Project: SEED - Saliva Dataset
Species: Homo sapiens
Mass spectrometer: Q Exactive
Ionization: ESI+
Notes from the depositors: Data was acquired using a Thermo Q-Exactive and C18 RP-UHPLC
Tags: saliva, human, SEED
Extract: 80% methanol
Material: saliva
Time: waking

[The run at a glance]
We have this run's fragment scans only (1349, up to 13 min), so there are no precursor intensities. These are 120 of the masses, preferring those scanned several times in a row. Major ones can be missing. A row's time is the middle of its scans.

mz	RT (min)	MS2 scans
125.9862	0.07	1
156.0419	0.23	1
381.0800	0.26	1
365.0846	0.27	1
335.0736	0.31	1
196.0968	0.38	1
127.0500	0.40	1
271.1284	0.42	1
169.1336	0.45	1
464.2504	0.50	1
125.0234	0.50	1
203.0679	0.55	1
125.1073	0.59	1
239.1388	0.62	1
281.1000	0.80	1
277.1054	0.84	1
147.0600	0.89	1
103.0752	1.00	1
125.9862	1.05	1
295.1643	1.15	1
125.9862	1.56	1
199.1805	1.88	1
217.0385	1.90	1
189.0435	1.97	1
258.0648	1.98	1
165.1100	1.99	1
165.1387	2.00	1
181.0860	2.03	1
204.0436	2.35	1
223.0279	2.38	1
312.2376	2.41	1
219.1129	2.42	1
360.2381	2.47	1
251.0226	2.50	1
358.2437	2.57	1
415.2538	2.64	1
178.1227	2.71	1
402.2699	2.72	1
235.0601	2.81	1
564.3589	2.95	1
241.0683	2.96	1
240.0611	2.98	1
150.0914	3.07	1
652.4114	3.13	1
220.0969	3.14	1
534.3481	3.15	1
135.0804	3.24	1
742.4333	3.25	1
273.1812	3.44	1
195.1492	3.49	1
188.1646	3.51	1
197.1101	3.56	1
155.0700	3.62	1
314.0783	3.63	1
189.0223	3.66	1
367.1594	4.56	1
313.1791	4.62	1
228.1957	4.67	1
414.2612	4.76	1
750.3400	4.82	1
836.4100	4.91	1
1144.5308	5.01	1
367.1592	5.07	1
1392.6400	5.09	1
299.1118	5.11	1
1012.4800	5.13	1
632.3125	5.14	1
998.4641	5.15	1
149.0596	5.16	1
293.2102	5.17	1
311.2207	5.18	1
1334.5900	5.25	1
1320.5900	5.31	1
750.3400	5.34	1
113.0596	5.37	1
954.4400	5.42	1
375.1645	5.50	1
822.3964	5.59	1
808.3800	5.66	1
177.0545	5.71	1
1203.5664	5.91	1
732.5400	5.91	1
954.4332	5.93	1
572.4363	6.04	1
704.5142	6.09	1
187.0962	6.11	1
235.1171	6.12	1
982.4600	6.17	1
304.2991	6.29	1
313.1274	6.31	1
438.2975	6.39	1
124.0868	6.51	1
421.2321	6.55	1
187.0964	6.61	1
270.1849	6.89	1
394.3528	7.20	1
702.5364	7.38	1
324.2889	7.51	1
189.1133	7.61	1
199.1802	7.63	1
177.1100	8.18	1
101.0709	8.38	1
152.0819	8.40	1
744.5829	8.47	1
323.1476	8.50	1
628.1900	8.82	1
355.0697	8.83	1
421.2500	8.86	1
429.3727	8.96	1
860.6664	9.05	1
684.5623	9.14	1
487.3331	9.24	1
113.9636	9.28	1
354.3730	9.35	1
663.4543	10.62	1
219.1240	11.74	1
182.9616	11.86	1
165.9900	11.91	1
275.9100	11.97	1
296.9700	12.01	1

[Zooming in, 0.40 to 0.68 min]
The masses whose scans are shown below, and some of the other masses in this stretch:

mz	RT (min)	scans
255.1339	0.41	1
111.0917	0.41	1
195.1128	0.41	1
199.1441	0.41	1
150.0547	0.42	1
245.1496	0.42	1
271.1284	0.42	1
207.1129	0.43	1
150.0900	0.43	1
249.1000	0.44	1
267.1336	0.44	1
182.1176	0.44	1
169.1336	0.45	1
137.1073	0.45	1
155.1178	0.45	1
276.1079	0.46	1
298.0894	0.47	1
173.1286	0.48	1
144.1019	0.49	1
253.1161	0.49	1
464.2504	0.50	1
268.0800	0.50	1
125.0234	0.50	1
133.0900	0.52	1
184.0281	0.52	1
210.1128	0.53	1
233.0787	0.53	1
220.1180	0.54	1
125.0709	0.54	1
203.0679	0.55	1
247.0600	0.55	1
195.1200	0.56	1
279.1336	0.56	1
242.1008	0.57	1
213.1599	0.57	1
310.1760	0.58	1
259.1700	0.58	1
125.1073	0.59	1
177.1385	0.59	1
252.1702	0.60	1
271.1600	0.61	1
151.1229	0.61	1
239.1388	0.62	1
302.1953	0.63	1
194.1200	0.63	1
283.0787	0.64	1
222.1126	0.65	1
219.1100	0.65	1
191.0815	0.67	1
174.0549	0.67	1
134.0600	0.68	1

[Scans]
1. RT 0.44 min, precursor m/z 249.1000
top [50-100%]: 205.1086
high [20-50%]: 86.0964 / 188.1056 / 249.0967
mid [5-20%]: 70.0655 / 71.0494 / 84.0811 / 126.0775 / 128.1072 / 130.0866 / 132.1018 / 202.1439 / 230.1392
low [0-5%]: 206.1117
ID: By mass alone: 132.1018 C6H14NO2+, 130.0866 C6H12NO2+, 128.1072 C7H14NO+, 86.0964 C5H12N+, 84.0811 C5H10N+, 71.0494 C4H7O+, 70.0655 C4H8N+. Possible markers: 86.0964 (leucine or isoleucine immonium).

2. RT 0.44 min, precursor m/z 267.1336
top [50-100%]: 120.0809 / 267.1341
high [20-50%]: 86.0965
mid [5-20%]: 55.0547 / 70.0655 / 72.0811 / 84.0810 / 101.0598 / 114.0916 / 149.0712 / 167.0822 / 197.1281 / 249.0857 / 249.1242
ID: Likely formula C13H18N2O4 ([M+H]+, ion C13H19N2O4+). (p = 0.83).
Annotated peaks:
- m/z 55.0547 C4H7+
- m/z 70.0655 C4H8N+ (C9H11NO4 lost)
- m/z 72.0811 C4H10N+ (C9H9NO4 lost)
- m/z 84.0810 C5H10N+ (C8H9NO4 lost)
- m/z 86.0965 C5H12N+ (C8H7NO4 lost)
- m/z 101.0598 C5H9O2+ (C8H10N2O2 lost)
- m/z 114.0916 C6H12NO+ (C7H7NO3 lost)
- m/z 120.0809 C8H10N+ (C5H9NO4 lost)
- m/z 149.0712 C8H9N2O+ (C5H10O3 lost)
- m/z 167.0822 C8H11N2O2+ (C5H8O2 lost)
- m/z 197.1281 C10H17N2O2+ (C3H2O2 lost)
- m/z 249.1242 C13H17N2O3+ (H2O lost)
- m/z 267.1341 C13H19N2O4+ (precursor)

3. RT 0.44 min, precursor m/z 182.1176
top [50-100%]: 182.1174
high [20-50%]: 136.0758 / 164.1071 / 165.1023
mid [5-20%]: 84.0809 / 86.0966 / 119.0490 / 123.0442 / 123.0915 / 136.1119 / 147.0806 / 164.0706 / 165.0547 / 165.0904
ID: [M+H]+ of C10H15NO2; best candidate, uncertain: Etilefrine, CCNCC(O)c1cccc(O)c1. (p = 0.58).
Annotated peaks:
- m/z 84.0809 C5H10N+ (C5H6O2 lost)
- m/z 86.0966 C5H12N+ (C5H4O2 lost)
- m/z 119.0490 C8H7O+
- m/z 123.0442 C7H7O2+ (C3H9N lost)
- m/z 136.0758 C8H10NO+ (C2H6O lost)
- m/z 136.1119 C9H14N+ (CH2O2 lost)
- m/z 147.0806 C10H11O+ (H2O + NH3 lost)
- m/z 164.1071 C10H14NO+ (H2O lost)
- m/z 165.0904 C10H13O2+ (NH3 lost)
- m/z 182.1174 C10H16NO2+ (precursor)
Ranked candidates for C10H15NO2 [M+H]+:
- Etilefrine, CCNCC(O)c1cccc(O)c1 58%
- 6-hydroxy-1-azaspiro[4.6]undec-3-en-2-one, O=C1C=CC2(CCCCCC2O)N1 6%
- none of these 36%

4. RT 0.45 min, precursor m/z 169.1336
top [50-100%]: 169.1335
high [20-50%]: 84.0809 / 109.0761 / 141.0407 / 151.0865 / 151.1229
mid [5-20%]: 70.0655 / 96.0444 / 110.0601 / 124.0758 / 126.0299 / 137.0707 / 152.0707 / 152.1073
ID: Likely formula C9H16N2O ([M+H]+, ion C9H17N2O+). (p = 0.83).
Annotated peaks:
- m/z 70.0655 C4H8N+ (C5H9NO lost)
- m/z 84.0809 C5H10N+ (C4H7NO lost)
- m/z 96.0444 C5H6NO+ (C4H11N lost)
- m/z 109.0761 C6H9N2+ (C3H8O lost)
- m/z 110.0601 C6H8NO+ (C3H9N lost)
- m/z 124.0758 C7H10NO+ (C2H7N lost)
- m/z 151.1229 C9H15N2+ (H2O lost)
- m/z 152.1073 C9H14NO+ (NH3 lost)
- m/z 169.1335 C9H17N2O+ (precursor)

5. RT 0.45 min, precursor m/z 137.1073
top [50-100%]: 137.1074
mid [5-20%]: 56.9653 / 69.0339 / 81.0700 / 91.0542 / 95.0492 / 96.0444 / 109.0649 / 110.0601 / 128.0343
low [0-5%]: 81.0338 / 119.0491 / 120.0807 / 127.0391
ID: Likely formula C8H12N2 ([M+H]+, ion C8H13N2+).

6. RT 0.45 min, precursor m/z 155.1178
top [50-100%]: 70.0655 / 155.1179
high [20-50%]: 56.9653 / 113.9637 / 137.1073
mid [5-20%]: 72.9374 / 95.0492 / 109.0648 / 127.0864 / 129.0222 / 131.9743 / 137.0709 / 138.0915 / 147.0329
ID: The ion is C8H15N2O+. (p = 0.99).
Annotated peaks:
- m/z 70.0655 C4H8N+ (C4H7NO lost)
- m/z 95.0492 C6H7O+ (C2H8N2 lost)
- m/z 109.0648 C7H9O+ (CH6N2 lost)
- m/z 127.0864 C6H11N2O+ (C2H4 lost)
- m/z 137.1073 C8H13N2+ (H2O lost)
- m/z 138.0915 C8H12NO+ (NH3 lost)
- m/z 155.1179 C8H15N2O+ (precursor)

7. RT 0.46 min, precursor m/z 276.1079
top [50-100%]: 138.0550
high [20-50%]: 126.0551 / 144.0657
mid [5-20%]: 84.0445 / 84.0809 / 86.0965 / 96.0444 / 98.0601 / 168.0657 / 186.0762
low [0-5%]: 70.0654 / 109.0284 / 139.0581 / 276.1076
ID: The ion is C11H18NO7+. (p = 1.00). Likely class: Organooxygen compounds.
Annotated peaks:
- m/z 70.0654 C4H8N+
- m/z 84.0445 C4H6NO+ (C7H12O6 lost)
- m/z 84.0809 C5H10N+ (C6H8O7 lost)
- m/z 86.0965 C5H12N+ (C6H6O7 lost)
- m/z 96.0444 C5H6NO+ (C6H12O6 lost)
- m/z 98.0601 C5H8NO+ (C6H10O6 lost)
- m/z 126.0551 C6H8NO2+ (C5H10O5 lost)
- m/z 138.0550 C7H8NO2+ (C4H10O5 lost)
- m/z 144.0657 C6H10NO3+ (C5H8O4 lost)
- m/z 168.0657 C8H10NO3+ (C3H8O4 lost)
- m/z 186.0762 C8H12NO4+ (C3H6O3 lost)
- m/z 276.1076 C11H18NO7+ (precursor)

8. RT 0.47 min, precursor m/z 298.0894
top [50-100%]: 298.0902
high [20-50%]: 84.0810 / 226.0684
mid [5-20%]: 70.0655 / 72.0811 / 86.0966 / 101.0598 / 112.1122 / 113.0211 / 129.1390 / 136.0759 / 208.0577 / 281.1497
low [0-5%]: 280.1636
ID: Likely formula C11H17NO7 ([M+Na]+, ion C11H17NNaO7+). This scan alone may not settle the call. (p = 0.92).
Annotated peaks:
- m/z 70.0655 C4H8N+
- m/z 72.0811 C4H10N+
- m/z 84.0810 C5H10N+
- m/z 86.0966 C5H12N+
- m/z 101.0598 C5H9O2+ (C6H8NNaO5 lost)
- m/z 112.1122 C7H14N+ (C4H3NaO7 lost)
- m/z 113.0211 C3H6NaO3+ (C8H11NO4 lost)
- m/z 136.0759 C8H10NO+ (C3H7NaO6 lost)
- m/z 208.0577 C8H11NNaO4+ (C3H6O3 lost)
- m/z 226.0684 C8H13NNaO5+ (C3H4O2 lost)
- m/z 298.0902 C11H17NNaO7+ (precursor)
Ranked candidates for C11H17NO7 [M+Na]+:
- CC(O)=NC1C2OCC(O2)C(O)C1OC(C)C(=O)O 43%
- CC(=O)NC1C2COC(O2)C(O)C1OC(C)C(=O)O 4%
- none of these 53%

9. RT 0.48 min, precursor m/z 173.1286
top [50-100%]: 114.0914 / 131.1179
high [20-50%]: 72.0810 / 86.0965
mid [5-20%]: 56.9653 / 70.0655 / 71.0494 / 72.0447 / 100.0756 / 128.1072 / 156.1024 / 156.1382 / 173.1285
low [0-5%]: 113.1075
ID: Likely formula C8H16N2O2 ([M+H]+, ion C8H17N2O2+). (p = 0.96). Likely class: Carboxylic acids and derivatives.
Annotated peaks:
- m/z 70.0655 C4H8N+ (C4H9NO2 lost)
- m/z 71.0494 C4H7O+ (C4H10N2O lost)
- m/z 72.0447 C3H6NO+ (C5H11NO lost)
- m/z 72.0810 C4H10N+ (C4H7NO2 lost)
- m/z 86.0965 C5H12N+ (C3H5NO2 lost)
- m/z 100.0756 C5H10NO+ (C3H7NO lost)
- m/z 113.1075 C6H13N2+ (C2H4O2 lost)
- m/z 114.0914 C6H12NO+ (C2H5NO lost)
- m/z 128.1072 C7H14NO+ (CH3NO lost)
- m/z 131.1179 C6H15N2O+ (C2H2O lost)
- m/z 156.1024 C8H14NO2+ (NH3 lost)
- m/z 173.1285 C8H17N2O2+ (precursor)

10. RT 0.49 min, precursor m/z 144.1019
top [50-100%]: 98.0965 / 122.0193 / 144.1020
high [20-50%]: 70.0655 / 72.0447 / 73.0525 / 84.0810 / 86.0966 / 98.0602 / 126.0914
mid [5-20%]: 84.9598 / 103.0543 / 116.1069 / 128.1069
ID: The ion is C7H14NO2+. (p = 0.96).
Annotated peaks:
- m/z 70.0655 C4H8N+ (C3H6O2 lost)
- m/z 72.0447 C3H6NO+ (C4H8O lost)
- m/z 84.0810 C5H10N+ (C2H4O2 lost)
- m/z 86.0966 C5H12N+ (C2H2O2 lost)
- m/z 98.0602 C5H8NO+ (C2H6O lost)
- m/z 98.0965 C6H12N+ (CH2O2 lost)
- m/z 116.1069 C6H14NO+ (CO lost)
- m/z 126.0914 C7H12NO+ (H2O lost)
- m/z 144.1020 C7H14NO2+ (precursor)

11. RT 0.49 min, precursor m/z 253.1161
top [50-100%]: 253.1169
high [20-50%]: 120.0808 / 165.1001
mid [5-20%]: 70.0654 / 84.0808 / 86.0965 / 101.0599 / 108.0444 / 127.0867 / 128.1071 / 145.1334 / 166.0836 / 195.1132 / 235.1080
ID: Ion formula probably C10H18N2NaO4+. This scan alone may not settle the call. (p = 0.82).
Annotated peaks:
- m/z 70.0654 C4H8N+ (C6H10NNaO4 lost)
- m/z 84.0808 C5H10N+ (C5H8NNaO4 lost)
- m/z 86.0965 C5H12N+ (C5H6NNaO4 lost)
- m/z 101.0599 C5H9O2+ (C5H9N2NaO2 lost)
- m/z 108.0444 C6H6NO+
- m/z 120.0808 C8H10N+
- m/z 127.0867 C6H11N2O+ (C4H7NaO3 lost)
- m/z 128.1071 C7H14NO+ (C3H4NNaO3 lost)
- m/z 145.1334 C7H17N2O+ (C3HNaO3 lost)
- m/z 165.1001 C7H14N2NaO+ (C3H4O3 lost)
- m/z 166.0836 C7H13NNaO2+ (C3H5NO2 lost)
- m/z 195.1132 C10H15N2O2+
- m/z 253.1169 C10H18N2NaO4+ (precursor)

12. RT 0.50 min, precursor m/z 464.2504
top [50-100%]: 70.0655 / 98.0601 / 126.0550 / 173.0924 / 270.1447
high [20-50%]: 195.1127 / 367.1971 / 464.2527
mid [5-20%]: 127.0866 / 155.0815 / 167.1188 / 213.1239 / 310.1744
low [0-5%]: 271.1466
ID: Likely O=C(O)CNC(=O)C1CCCN1C(=O)C1CCCN1C(=O)C1CCCN1C(=O)C1CCCN1 or a close isomer (C22H33N5O6, [M+H]+). (p = 0.74). Likely class: Polypeptides.
Annotated peaks:
- m/z 70.0655 C4H8N+
- m/z 98.0601 C5H8NO+
- m/z 126.0550 C6H8NO2+
- m/z 127.0866 C6H11N2O+
- m/z 155.0815 C7H11N2O2+
- m/z 167.1188 C9H15N2O+
- m/z 173.0924 C7H13N2O3+
- m/z 195.1127 C10H15N2O2+
- m/z 213.1239 C10H17N2O3+
- m/z 270.1447 C12H20N3O4+ (C10H14N2O2 lost)
- m/z 367.1971 C17H27N4O5+ (C5H7NO lost)
- m/z 464.2527 C22H34N5O6+ (precursor)

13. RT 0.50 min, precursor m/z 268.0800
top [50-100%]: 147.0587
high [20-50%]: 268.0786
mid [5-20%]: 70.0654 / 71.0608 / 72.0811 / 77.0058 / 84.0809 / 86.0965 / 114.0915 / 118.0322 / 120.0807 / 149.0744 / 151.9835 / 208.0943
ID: By mass alone: 120.0807 C8H10N+, 114.0915 C6H12NO+, 86.0965 C5H12N+, 84.0809 C5H10N+, 72.0811 C4H10N+, 71.0608 C3H7N2+, 70.0654 C4H8N+.

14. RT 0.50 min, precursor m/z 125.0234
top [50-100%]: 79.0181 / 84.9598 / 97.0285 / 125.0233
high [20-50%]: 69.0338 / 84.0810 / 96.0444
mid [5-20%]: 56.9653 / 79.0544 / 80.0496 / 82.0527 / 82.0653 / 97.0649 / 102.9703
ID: Mass differences fit CO to 97.0285, CH2O2 to 79.0181. By mass alone: 97.0285 C5H5O2+, 79.0181 C5H3O+, 69.0338 C4H5O+.

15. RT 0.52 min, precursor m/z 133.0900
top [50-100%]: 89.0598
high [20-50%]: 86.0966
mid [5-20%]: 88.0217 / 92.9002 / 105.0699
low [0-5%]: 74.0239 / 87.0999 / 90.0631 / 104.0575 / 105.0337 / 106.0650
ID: By mass alone: 105.0699 C8H9+.

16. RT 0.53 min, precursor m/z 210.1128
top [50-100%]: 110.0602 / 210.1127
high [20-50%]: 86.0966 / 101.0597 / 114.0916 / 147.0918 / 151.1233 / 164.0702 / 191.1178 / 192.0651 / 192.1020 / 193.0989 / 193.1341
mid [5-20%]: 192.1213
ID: Likely formula C11H15NO3 ([M+H]+, ion C11H16NO3+). (p = 0.83).
Annotated peaks:
- m/z 86.0966 C5H12N+ (C6H4O3 lost)
- m/z 101.0597 C5H9O2+ (C6H7NO lost)
- m/z 110.0602 C6H8NO+ (C5H8O2 lost)
- m/z 114.0916 C6H12NO+ (C5H4O2 lost)
- m/z 164.0702 C9H10NO2+ (C2H6O lost)
- m/z 192.1020 C11H14NO2+ (H2O lost)
- m/z 210.1127 C11H16NO3+ (precursor)
Ranked candidates for C11H15NO3 [M+H]+:
- p-Lactophenetide, CCOc1ccc(NC(=O)C(C)O)cc1 25%
- 5-(4-aminophenoxy)pentanoic acid, Nc1ccc(OCCCCC(=O)O)cc1 4%
- none of these 71%

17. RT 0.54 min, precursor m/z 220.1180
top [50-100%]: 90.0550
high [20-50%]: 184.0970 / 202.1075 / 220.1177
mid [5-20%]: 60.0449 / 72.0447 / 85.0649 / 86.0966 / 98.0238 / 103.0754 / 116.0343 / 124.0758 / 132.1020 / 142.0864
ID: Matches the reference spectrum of pantothenic acid. Formula C9H17NO5, ion [M+H]+, structure CC(C)(CO)C(O)C(=O)NCCC(=O)O.
Annotated peaks:
- m/z 72.0447 C3H6NO+ (C6H12O4 lost)
- m/z 85.0649 C5H9O+ (C4H9NO4 lost)
- m/z 86.0966 C5H12N+ (C4H6O5 lost)
- m/z 90.0550 C3H8NO2+ (C6H10O3 lost)
- m/z 98.0238 C4H4NO2+
- m/z 103.0754 C5H11O2+ (piece *C(O)C(C)(C)CO)
- m/z 116.0343 C4H6NO3+ (piece *C(=O)NCCC(=O)O)
- m/z 124.0758 C7H10NO+
- m/z 142.0864 C7H12NO2+ (C2H6O3 lost)
- m/z 184.0970 C9H14NO3+ (2 H2O lost)
- m/z 202.1075 C9H16NO4+ (H2O lost)
- m/z 220.1177 C9H18NO5+ (precursor)

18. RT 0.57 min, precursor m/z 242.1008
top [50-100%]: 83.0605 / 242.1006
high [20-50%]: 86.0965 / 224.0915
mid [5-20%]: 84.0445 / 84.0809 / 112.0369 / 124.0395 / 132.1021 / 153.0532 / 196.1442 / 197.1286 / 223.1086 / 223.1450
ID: Appears at about the same time as scan 17, and the two masses fit one molecule, C9H17NO5, as [M+H]+ there and [M+Na]+ here. So this ion is probably C9H17NNaO5+.

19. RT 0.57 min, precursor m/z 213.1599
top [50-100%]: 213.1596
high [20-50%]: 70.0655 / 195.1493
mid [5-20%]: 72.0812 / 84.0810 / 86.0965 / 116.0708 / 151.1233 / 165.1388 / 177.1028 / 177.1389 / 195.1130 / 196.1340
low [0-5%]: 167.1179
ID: Likely formula C11H20N2O2 ([M+H]+, ion C11H21N2O2+). (p = 0.81).
Annotated peaks:
- m/z 70.0655 C4H8N+ (C7H13NO2 lost)
- m/z 72.0812 C4H10N+ (C7H11NO2 lost)
- m/z 84.0810 C5H10N+ (C6H11NO2 lost)
- m/z 86.0965 C5H12N+ (C6H9NO2 lost)
- m/z 116.0708 C5H10NO2+ (C6H11N lost)
- m/z 151.1233 C9H15N2+ (C2H6O2 lost)
- m/z 165.1388 C10H17N2+ (CH4O2 lost)
- m/z 167.1179 C9H15N2O+ (C2H6O lost)
- m/z 177.1389 C11H17N2+ (2 H2O lost)
- m/z 195.1493 C11H19N2O+ (H2O lost)
- m/z 196.1340 C11H18NO2+ (NH3 lost)
- m/z 213.1596 C11H21N2O2+ (precursor)

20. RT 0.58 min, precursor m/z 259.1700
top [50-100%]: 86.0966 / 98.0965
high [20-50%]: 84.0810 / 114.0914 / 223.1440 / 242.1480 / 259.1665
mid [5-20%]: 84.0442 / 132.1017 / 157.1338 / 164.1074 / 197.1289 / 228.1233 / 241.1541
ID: By mass alone: 98.0965 C6H12N+, 86.0966 C5H12N+, 84.0810 C5H10N+. Possible markers: 86.0966 (leucine or isoleucine immonium), 84.0810 (lysine or pipecolate immonium).

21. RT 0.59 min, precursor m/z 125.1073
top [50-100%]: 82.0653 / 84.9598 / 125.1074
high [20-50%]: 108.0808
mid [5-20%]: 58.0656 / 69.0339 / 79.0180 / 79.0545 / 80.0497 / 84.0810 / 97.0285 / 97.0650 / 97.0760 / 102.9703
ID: The ion is C7H13N2+. (p = 0.94).
Annotated peaks:
- m/z 58.0656 C3H8N+ (C4H5N lost)
- m/z 79.0545 C6H7+ (CH6N2 lost)
- m/z 80.0497 C5H6N+ (C2H7N lost)
- m/z 82.0653 C5H8N+ (C2H5N lost)
- m/z 84.0810 C5H10N+ (C2H3N lost)
- m/z 97.0760 C5H9N2+ (C2H4 lost)
- m/z 108.0808 C7H10N+ (NH3 lost)
- m/z 125.1074 C7H13N2+ (precursor)

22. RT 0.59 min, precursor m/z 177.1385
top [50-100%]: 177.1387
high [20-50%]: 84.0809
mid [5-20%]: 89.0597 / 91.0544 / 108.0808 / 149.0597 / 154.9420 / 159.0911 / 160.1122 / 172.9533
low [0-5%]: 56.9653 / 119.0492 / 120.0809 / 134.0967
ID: Likely formula C11H16N2 ([M+H]+, ion C11H17N2+). (p = 0.72).
Annotated peaks:
- m/z 84.0809 C5H10N+ (C6H7N lost)
- m/z 91.0544 C7H7+ (C4H10N2 lost)
- m/z 108.0808 C7H10N+ (C4H7N lost)
- m/z 120.0809 C8H10N+ (C3H7N lost)
- m/z 134.0967 C9H12N+ (C2H5N lost)
- m/z 160.1122 C11H14N+ (NH3 lost)
- m/z 177.1387 C11H17N2+ (precursor)

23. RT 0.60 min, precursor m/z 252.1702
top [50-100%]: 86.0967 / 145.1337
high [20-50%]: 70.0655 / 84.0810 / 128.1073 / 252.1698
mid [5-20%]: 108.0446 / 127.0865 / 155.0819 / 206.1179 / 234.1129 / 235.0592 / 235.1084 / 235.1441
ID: Ion formula probably C13H22N3O2+. (p = 0.57).
Annotated peaks:
- m/z 70.0655 C4H8N+ (C9H14N2O2 lost)
- m/z 84.0810 C5H10N+ (C8H12N2O2 lost)
- m/z 86.0967 C5H12N+ (C8H10N2O2 lost)
- m/z 108.0446 C6H6NO+ (C7H16N2O lost)
- m/z 127.0865 C6H11N2O+ (C7H11NO lost)
- m/z 128.1073 C7H14NO+ (C6H8N2O lost)
- m/z 145.1337 C7H17N2O+ (C6H5NO lost)
- m/z 155.0819 C7H11N2O2+ (C6H11N lost)
- m/z 206.1179 C12H16NO2+ (CH6N2 lost)
- m/z 235.1441 C13H19N2O2+ (NH3 lost)
- m/z 252.1698 C13H22N3O2+ (precursor)

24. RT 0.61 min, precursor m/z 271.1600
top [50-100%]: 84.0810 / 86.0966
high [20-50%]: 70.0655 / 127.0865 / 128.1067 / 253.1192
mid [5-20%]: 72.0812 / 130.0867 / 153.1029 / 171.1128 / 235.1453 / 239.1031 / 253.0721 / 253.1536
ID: By mass alone: 153.1029 C8H13N2O+, 128.1067 C7H14NO+, 127.0865 C6H11N2O+, 86.0966 C5H12N+, 84.0810 C5H10N+, 72.0812 C4H10N+, 70.0655 C4H8N+. Possible markers: 86.0966 (leucine or isoleucine immonium), 84.0810 (lysine or pipecolate immonium), 70.0655 (proline immonium).

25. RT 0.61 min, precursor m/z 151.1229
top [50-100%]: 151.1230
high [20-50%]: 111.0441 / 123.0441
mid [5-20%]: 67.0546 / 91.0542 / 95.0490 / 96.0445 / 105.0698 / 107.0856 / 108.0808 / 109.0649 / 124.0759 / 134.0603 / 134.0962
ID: Ion formula probably C9H15N2+.

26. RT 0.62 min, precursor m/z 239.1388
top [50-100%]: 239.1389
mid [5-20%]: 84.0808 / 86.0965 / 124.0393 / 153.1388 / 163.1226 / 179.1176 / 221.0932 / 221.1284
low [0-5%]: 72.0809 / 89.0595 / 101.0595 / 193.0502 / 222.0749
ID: Likely formula C12H18N2O3 ([M+H]+, ion C12H19N2O3+). (p = 0.72).
Annotated peaks:
- m/z 72.0809 C4H10N+ (C8H9NO3 lost)
- m/z 84.0808 C5H10N+ (C7H9NO3 lost)
- m/z 86.0965 C5H12N+ (C7H7NO3 lost)
- m/z 101.0595 C5H9O2+ (C7H10N2O lost)
- m/z 124.0393 C6H6NO2+ (C6H13NO lost)
- m/z 153.1388 C9H17N2+ (C3H2O3 lost)
- m/z 163.1226 C10H15N2+ (C2H4O3 lost)
- m/z 179.1176 C10H15N2O+ (C2H4O2 lost)
- m/z 221.1284 C12H17N2O2+ (H2O lost)
- m/z 239.1389 C12H19N2O3+ (precursor)

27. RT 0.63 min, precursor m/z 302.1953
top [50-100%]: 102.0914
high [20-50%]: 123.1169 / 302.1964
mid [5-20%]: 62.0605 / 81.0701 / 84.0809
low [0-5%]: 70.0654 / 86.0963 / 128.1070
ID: [M+H]+ of C15H27NO5; best candidate, uncertain: CC1(C)CC(OC(=O)CCC(=O)O)CC(C)(C)N1CCO. (p = 0.65).
Annotated peaks:
- m/z 62.0605 C2H8NO+
- m/z 81.0701 C6H9+
- m/z 84.0809 C5H10N+
- m/z 102.0914 C5H12NO+
- m/z 123.1169 C9H15+ (C6H13NO5 lost)
- m/z 128.1070 C7H14NO+ (C8H14O4 lost)
- m/z 302.1964 C15H28NO5+ (precursor)
Ranked candidates for C15H27NO5 [M+H]+:
- CC1(C)CC(OC(=O)CCC(=O)O)CC(C)(C)N1CCO 65%
- CC1(C)CC(O)CC(C)(C)N1CCOC(=O)CCC(=O)O 5%
- CCON1C(C)(C)CC(OC(=O)CCC(=O)O)CC1(C)C 4%
- CC(O)N1C(C)(C)CC(OC(=O)CCC(=O)O)CC1(C)C 3%
- none of these 23%

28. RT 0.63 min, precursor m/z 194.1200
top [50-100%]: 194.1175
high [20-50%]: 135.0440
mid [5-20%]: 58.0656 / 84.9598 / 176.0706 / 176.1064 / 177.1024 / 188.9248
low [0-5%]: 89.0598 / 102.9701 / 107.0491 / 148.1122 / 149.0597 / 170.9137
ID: By mass alone: 89.0598 C4H9O2+, 58.0656 C3H8N+.

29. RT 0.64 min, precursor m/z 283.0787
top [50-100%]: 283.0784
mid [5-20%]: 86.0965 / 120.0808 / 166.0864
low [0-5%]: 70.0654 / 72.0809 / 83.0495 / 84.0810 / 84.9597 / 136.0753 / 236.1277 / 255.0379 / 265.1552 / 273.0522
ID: By mass alone: 120.0808 C8H10N+, 83.0495 C5H7O+, 72.0809 C4H10N+, 70.0654 C4H8N+. Possible markers: 120.0808 (phenylalanine immonium), 70.0654 (proline immonium).

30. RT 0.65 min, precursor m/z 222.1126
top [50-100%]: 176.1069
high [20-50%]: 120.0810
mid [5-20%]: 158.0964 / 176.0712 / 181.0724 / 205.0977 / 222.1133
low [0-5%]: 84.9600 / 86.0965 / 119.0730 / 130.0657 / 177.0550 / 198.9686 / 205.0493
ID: Elutes with scan 26, and together they fit one molecule, C12H18N2O3, as [M+H]+ there and [M+H-NH3]+ here. The ion is then C12H16NO3+.
Annotated peaks:
- m/z 86.0965 C5H12N+ (C7H4O3 lost)
- m/z 120.0810 C8H10N+ (C4H6O3 lost)
- m/z 158.0964 C11H12N+ (CH2O2 + H2O lost)
- m/z 176.0712 C10H10NO2+ (C2H6O lost)
- m/z 176.1069 C11H14NO+ (CH2O2 lost)
- m/z 177.0550 C10H9O3+ (C2H7N lost)
- m/z 222.1133 C12H16NO3+ (precursor)

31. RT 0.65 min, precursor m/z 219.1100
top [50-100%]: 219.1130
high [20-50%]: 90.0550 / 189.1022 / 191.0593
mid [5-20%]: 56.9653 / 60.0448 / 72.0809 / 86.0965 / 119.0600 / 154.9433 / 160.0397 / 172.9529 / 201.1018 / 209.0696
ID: By mass alone: 90.0550 C3H8NO2+, 86.0965 C5H12N+, 72.0809 C4H10N+, 60.0448 C2H6NO+. Possible markers: 86.0965 (leucine or isoleucine immonium).

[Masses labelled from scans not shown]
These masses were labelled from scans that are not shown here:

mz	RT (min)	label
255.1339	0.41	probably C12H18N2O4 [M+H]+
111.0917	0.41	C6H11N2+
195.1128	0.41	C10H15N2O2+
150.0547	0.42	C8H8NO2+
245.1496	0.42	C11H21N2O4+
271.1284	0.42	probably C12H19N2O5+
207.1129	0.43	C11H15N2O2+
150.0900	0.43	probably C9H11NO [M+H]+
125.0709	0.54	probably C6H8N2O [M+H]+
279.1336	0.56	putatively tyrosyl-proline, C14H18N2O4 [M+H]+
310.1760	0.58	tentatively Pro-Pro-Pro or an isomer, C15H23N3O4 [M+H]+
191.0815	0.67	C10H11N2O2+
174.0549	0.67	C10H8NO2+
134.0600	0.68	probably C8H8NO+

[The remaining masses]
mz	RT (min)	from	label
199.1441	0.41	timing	probably [M+NH4]+ of the molecule that gives 182.1176 (tentatively Etilefrine)
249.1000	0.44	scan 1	unknown
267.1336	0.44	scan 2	probably C13H18N2O4 [M+H]+
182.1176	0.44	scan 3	tentatively Etilefrine, C10H15NO2 [M+H]+
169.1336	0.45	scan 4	probably C9H16N2O [M+H]+
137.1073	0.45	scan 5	probably C8H12N2 [M+H]+
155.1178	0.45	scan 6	C8H15N2O+
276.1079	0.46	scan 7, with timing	probably [M+H]+ of the molecule that gives 298.0894 (C11H17NO7)
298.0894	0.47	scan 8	probably C11H17NO7 [M+Na]+
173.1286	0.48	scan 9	probably C8H16N2O2 [M+H]+
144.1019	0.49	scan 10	C7H14NO2+
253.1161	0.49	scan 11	tentatively C10H18N2NaO4+
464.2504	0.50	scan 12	likely O=C(O)CNC(=O)C1CCCN1C(=O)C1CCCN1C(=O)C1CCCN1C(=O)C1CCCN1 or an isomer, C22H33N5O6 [M+H]+
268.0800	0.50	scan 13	unknown
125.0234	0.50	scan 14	unknown
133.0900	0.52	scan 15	unknown
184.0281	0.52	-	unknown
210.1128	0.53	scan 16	probably C11H15NO3 [M+H]+
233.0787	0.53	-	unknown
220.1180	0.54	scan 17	putatively pantothenic acid, C9H17NO5 [M+H]+
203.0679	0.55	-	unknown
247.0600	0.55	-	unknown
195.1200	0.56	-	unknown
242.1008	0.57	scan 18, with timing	probably [M+Na]+ of the molecule that gives 220.1180 (putatively pantothenic acid)
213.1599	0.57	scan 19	probably C11H20N2O2 [M+H]+
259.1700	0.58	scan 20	unknown
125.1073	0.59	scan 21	C7H13N2+
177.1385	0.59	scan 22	probably C11H16N2 [M+H]+
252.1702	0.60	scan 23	tentatively C13H22N3O2+
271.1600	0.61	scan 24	unknown
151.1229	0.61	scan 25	tentatively C9H15N2+
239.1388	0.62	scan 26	probably C12H18N2O3 [M+H]+
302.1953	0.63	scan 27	tentatively CC1(C)CC(OC(=O)CCC(=O)O)CC(C)(C)N1CCO, C15H27NO5 [M+H]+, usually a lab contaminant
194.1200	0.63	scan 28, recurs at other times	unknown (perhaps background, or a peak's tail)
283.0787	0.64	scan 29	unknown
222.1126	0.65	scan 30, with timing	probably [M+H-NH3]+ of the molecule that gives 239.1388 (C12H18N2O3)
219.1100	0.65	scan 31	unknown

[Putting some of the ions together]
- At 0.44 min, 2 masses probably come from one molecule, tentatively Etilefrine (C10H15NO2): 182.1176 [M+H]+ and 199.1441 [M+NH4]+.
- At 0.47 min, 2 masses probably come from one molecule, C11H17NO7: 298.0894 [M+Na]+ and 276.1079 [M+H]+.
- At 0.54 min, 2 masses probably come from one molecule, putatively pantothenic acid (C9H17NO5): 220.1180 [M+H]+ and 242.1008 [M+Na]+.
- At 0.62 min, 2 masses probably come from one molecule, C12H18N2O3: 239.1388 [M+H]+ and 222.1126 [M+H-NH3]+.